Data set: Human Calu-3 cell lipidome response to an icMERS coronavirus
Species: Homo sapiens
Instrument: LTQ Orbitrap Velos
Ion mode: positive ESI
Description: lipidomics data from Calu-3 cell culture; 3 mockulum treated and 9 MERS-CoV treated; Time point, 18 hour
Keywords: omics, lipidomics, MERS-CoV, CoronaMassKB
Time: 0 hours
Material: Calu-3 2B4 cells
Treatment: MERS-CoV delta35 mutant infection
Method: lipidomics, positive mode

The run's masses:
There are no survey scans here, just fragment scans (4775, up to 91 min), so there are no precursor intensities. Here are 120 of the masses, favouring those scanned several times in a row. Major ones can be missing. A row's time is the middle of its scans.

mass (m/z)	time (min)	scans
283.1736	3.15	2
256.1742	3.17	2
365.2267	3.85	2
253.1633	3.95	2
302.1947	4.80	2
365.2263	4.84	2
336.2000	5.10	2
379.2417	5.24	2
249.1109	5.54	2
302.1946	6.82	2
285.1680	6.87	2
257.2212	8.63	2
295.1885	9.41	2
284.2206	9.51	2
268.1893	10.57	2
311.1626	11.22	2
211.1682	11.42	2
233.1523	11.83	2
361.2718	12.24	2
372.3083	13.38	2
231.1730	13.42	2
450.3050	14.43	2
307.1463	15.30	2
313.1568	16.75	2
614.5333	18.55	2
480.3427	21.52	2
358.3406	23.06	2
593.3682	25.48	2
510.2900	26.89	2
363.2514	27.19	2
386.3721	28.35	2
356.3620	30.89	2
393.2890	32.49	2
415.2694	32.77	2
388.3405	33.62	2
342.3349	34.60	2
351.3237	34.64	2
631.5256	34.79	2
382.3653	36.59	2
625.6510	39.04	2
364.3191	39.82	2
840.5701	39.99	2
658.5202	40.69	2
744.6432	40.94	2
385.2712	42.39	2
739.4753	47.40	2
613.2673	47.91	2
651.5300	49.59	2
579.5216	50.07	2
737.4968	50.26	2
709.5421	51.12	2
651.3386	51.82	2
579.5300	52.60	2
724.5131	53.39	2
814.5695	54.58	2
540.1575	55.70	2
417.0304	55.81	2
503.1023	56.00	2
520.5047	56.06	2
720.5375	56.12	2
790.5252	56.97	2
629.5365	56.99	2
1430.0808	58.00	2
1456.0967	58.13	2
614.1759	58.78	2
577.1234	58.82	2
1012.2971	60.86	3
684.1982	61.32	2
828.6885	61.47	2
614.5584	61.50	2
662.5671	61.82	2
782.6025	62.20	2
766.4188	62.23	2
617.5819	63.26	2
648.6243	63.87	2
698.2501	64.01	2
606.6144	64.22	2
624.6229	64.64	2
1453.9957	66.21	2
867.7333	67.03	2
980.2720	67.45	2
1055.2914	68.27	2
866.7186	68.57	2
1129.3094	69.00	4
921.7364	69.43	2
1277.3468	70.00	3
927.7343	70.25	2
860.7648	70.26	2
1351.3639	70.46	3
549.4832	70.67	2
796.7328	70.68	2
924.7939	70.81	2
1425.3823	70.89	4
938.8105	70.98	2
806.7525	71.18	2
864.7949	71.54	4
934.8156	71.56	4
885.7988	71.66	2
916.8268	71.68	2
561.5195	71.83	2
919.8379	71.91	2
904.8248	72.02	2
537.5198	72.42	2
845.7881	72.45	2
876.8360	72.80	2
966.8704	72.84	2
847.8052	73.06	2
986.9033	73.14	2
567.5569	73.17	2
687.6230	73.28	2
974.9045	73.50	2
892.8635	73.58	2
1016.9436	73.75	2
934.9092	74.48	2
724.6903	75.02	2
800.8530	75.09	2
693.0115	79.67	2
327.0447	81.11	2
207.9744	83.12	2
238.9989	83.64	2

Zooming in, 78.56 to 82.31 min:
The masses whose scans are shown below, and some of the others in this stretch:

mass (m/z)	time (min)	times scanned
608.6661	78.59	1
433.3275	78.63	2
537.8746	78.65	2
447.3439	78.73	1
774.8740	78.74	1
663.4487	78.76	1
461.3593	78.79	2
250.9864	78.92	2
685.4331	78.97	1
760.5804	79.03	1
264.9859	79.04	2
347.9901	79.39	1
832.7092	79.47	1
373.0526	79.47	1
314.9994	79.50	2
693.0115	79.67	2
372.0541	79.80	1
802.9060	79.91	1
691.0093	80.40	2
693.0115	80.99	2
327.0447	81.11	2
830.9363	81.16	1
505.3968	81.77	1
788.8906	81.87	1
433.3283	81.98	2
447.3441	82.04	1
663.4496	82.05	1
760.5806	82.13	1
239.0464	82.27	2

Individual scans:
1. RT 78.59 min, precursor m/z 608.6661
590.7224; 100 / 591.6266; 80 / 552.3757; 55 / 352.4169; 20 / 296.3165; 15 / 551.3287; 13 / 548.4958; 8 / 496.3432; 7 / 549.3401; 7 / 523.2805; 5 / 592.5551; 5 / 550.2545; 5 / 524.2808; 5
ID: Reads as inorganic or metal-containing ion. Estimated probability 0.80.

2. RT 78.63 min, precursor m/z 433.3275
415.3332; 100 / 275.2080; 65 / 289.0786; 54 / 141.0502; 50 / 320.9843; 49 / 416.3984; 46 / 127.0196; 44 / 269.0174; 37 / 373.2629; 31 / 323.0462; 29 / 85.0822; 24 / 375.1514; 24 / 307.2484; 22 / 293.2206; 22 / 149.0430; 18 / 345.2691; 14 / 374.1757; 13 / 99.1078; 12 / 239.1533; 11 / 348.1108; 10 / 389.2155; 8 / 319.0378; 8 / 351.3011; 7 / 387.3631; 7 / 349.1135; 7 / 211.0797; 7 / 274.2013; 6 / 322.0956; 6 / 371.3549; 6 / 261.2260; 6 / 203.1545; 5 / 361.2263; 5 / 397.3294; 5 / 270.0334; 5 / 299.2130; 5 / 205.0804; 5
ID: Tentative composition C27H45O4+. This scan alone may not settle the call. Some main peaks are unassigned, so the spectrum may be mixed.

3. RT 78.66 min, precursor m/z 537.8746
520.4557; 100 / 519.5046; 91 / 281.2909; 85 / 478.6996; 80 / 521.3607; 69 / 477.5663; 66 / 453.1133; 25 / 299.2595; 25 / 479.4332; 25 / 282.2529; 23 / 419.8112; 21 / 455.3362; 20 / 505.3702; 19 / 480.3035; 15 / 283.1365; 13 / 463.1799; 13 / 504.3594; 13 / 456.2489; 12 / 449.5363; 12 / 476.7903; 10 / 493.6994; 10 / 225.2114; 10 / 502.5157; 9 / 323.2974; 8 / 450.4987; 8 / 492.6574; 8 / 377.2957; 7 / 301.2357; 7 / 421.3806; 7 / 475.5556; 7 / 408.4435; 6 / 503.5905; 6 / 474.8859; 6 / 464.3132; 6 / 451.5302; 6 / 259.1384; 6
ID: Reads as inorganic or metal-containing ion. This scan alone may not settle the call. Estimated probability 0.78.

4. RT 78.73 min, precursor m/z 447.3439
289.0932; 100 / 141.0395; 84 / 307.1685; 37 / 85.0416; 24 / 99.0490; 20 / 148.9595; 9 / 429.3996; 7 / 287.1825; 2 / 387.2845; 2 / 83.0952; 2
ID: Tentative composition C28H47O4+. This scan alone may not settle the call. Some main peaks are unassigned, so the spectrum may be mixed.

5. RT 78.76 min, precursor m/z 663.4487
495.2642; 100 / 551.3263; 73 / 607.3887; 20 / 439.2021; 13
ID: Tentatively Tris(2,4-di-tert-butylphenyl)phosphate, CC(C)(C)c1ccc(OP(=O)(Oc2ccc(C(C)(C)C)cc2C(C)(C)C)Oc2ccc(C(C)(C)C)cc2C(C)(C)C)c(C(C)(C)C)c1 (C42H63O4P, [M+H]+). Estimated probability 0.54. Class: Organic phosphoric acids and derivatives.
Fragment ions:
- 607.3887 = C38H56O4P+ (loss of C4H8)
- 551.3263 = C34H48O4P+
- 495.2642 = C30H40O4P+
- 439.2021 = C26H32O4P+
Candidates for C42H63O4P [M+H]+, with the chance of each:
- Tris(2,4-di-tert-butylphenyl)phosphate, CC(C)(C)c1ccc(OP(=O)(Oc2ccc(C(C)(C)C)cc2C(C)(C)C)Oc2ccc(C(C)(C)C)cc2C(C)(C)C)c(C(C)(C)C)c1 (0.54)
- tris(3,5-ditert-butylphenyl) phosphate, CC(C)(C)c1cc(OP(=O)(Oc2cc(C(C)(C)C)cc(C(C)(C)C)c2)Oc2cc(C(C)(C)C)cc(C(C)(C)C)c2)cc(C(C)(C)C)c1 (0.04)
- not listed (0.42)

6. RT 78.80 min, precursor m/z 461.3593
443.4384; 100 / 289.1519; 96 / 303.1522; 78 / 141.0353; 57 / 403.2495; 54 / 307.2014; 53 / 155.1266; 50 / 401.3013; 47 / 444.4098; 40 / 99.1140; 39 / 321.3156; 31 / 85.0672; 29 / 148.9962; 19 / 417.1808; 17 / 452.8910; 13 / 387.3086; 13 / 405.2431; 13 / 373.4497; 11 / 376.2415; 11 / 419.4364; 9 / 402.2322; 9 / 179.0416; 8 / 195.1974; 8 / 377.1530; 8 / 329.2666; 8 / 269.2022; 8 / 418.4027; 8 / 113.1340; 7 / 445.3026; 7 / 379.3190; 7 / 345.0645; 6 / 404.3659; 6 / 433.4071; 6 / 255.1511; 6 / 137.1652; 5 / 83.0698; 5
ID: The ion is C29H49O4+. This scan alone may not settle the call. Some main peaks are unassigned, so the spectrum may be mixed.

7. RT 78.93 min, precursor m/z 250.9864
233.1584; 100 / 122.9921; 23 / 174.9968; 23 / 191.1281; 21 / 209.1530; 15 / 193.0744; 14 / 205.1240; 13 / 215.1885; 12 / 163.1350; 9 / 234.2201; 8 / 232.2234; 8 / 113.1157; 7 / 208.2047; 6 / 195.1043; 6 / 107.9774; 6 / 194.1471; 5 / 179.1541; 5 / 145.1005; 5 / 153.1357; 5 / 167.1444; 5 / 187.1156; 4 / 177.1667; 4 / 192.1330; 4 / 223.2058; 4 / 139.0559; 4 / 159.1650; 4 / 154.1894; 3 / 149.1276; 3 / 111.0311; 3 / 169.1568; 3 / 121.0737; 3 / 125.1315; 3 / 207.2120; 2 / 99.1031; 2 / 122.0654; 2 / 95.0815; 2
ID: Reads as inorganic or metal-containing ion. This scan alone may not settle the call. Estimated probability 0.78.

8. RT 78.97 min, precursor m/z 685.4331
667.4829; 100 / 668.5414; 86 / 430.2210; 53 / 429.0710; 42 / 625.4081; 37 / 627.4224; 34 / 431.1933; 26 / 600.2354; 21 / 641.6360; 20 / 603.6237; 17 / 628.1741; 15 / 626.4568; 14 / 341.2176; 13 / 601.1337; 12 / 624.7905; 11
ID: The ion is C42H63NaO4P+. Another ion of the same compound would help confirm this.

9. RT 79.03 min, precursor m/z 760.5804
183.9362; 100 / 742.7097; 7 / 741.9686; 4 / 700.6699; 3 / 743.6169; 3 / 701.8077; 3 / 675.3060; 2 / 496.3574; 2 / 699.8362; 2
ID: Tentative composition C42H83NO8P+. This scan alone may not settle the call. Some main peaks are unassigned, so the spectrum may be mixed.

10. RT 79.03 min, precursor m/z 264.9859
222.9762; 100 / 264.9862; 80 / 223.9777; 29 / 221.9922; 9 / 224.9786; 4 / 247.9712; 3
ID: Neutral losses: C2H2O to 222.9762. Candidate ion formulas, none certain: C4H11O9P2+, score 0.15.

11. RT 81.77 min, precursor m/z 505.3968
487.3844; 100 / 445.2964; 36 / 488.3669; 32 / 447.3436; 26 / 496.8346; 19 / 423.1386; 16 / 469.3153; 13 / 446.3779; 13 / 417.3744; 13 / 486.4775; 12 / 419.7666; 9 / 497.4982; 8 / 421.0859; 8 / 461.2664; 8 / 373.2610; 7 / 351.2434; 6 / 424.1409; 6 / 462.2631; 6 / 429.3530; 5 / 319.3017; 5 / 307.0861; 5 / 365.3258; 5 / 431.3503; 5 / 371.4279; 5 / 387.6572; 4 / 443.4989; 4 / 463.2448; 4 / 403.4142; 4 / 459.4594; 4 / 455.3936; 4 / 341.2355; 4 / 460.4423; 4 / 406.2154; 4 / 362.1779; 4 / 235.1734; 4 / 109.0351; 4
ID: Tentative composition C30H53N2O4+.

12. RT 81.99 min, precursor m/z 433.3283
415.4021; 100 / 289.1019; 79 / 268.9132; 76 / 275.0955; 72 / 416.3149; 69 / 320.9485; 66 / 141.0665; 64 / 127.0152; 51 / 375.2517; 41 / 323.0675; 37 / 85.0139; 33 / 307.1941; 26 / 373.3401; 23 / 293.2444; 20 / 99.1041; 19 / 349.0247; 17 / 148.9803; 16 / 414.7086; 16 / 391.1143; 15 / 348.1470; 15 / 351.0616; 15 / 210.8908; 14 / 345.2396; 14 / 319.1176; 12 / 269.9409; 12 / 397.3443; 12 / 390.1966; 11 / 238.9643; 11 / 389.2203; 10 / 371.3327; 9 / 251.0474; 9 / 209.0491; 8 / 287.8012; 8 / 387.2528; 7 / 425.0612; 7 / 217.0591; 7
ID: Tentative composition C27H45O4+. This scan alone may not settle the call. Some main peaks are unassigned, so the spectrum may be mixed.

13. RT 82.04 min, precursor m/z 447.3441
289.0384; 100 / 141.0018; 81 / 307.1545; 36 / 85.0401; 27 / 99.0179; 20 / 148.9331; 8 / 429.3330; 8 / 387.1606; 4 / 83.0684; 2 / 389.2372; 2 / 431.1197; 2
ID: Small ions: 99.0179 C3H3N2O2+, 85.0401 C3H5N2O+.

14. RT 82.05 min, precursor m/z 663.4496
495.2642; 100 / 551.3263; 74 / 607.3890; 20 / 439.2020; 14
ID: Tentatively Tris(2,4-di-tert-butylphenyl)phosphate, CC(C)(C)c1ccc(OP(=O)(Oc2ccc(C(C)(C)C)cc2C(C)(C)C)Oc2ccc(C(C)(C)C)cc2C(C)(C)C)c(C(C)(C)C)c1 (C42H63O4P, [M+H]+). Estimated probability 0.54. Class: Organic phosphoric acids and derivatives.
Fragment ions:
- 607.3890 = C38H56O4P+ (loss of C4H8)
- 551.3263 = C34H48O4P+
- 495.2642 = C30H40O4P+
- 439.2020 = C26H32O4P+
Candidates for C42H63O4P [M+H]+, with the chance of each:
- Tris(2,4-di-tert-butylphenyl)phosphate, CC(C)(C)c1ccc(OP(=O)(Oc2ccc(C(C)(C)C)cc2C(C)(C)C)Oc2ccc(C(C)(C)C)cc2C(C)(C)C)c(C(C)(C)C)c1 (0.54)
- tris(3,5-ditert-butylphenyl) phosphate, CC(C)(C)c1cc(OP(=O)(Oc2cc(C(C)(C)C)cc(C(C)(C)C)c2)Oc2cc(C(C)(C)C)cc(C(C)(C)C)c2)cc(C(C)(C)C)c1 (0.04)
- not listed (0.42)

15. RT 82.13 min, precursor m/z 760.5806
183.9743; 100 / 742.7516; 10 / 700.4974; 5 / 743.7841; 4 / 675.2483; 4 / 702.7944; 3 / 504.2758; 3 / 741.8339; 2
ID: Tentative composition C42H83NO8P+. This scan alone may not settle the call. Some main peaks are unassigned, so the spectrum may be mixed.

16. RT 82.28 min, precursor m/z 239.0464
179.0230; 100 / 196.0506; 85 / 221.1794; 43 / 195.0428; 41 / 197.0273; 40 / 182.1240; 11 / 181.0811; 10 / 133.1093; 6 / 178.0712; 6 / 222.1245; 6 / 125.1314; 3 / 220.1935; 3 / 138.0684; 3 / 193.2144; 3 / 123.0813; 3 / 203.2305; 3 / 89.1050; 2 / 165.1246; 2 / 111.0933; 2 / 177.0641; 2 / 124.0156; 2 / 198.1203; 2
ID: Reads as inorganic or metal-containing ion. This scan alone may not settle the call. Estimated probability 0.74.

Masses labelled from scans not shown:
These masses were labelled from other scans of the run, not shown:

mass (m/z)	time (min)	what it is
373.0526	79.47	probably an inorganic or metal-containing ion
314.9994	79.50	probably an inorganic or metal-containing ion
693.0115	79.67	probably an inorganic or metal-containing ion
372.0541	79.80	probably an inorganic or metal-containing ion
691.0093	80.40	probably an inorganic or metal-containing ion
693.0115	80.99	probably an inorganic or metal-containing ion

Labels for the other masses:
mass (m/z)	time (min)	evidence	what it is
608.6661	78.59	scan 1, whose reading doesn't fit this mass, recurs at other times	unlabelled (perhaps background, or a peak's tail)
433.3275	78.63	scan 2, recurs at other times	tentatively C27H45O4+ (the spectrum may be mixed) (perhaps background, or a peak's tail)
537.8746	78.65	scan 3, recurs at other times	probably an inorganic or metal-containing ion (perhaps background, or a peak's tail)
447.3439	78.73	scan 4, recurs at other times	tentatively C28H47O4+ (the spectrum may be mixed) (perhaps background, or a peak's tail)
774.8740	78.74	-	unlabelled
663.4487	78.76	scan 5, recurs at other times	tentatively Tris(2,4-di-tert-butylphenyl)phosphate, C42H63O4P [M+H]+, usually a lab contaminant (perhaps background, or a peak's tail)
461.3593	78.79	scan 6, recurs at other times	probably C29H49O4+ (the spectrum may be mixed) (perhaps background, or a peak's tail)
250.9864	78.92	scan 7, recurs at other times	probably an inorganic or metal-containing ion (perhaps background, or a peak's tail)
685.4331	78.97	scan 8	probably C42H63NaO4P+
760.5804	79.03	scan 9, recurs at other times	tentatively C42H83NO8P+ (the spectrum may be mixed) (perhaps background, or a peak's tail)
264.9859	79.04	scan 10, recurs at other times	unlabelled (perhaps background, or a peak's tail)
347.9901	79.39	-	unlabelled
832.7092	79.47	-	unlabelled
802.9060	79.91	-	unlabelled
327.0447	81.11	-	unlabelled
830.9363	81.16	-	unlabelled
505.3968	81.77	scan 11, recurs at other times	tentatively C30H53N2O4+ (perhaps background, or a peak's tail)
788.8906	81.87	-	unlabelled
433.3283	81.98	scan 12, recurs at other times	tentatively C27H45O4+ (the spectrum may be mixed) (perhaps background, or a peak's tail)
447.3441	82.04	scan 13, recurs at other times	unlabelled (perhaps background, or a peak's tail)
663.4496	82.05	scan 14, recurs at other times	tentatively Tris(2,4-di-tert-butylphenyl)phosphate, C42H63O4P [M+H]+, usually a lab contaminant (perhaps background, or a peak's tail)
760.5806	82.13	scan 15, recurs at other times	tentatively C42H83NO8P+ (the spectrum may be mixed) (perhaps background, or a peak's tail)
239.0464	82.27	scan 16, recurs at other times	probably an inorganic or metal-containing ion (perhaps background, or a peak's tail)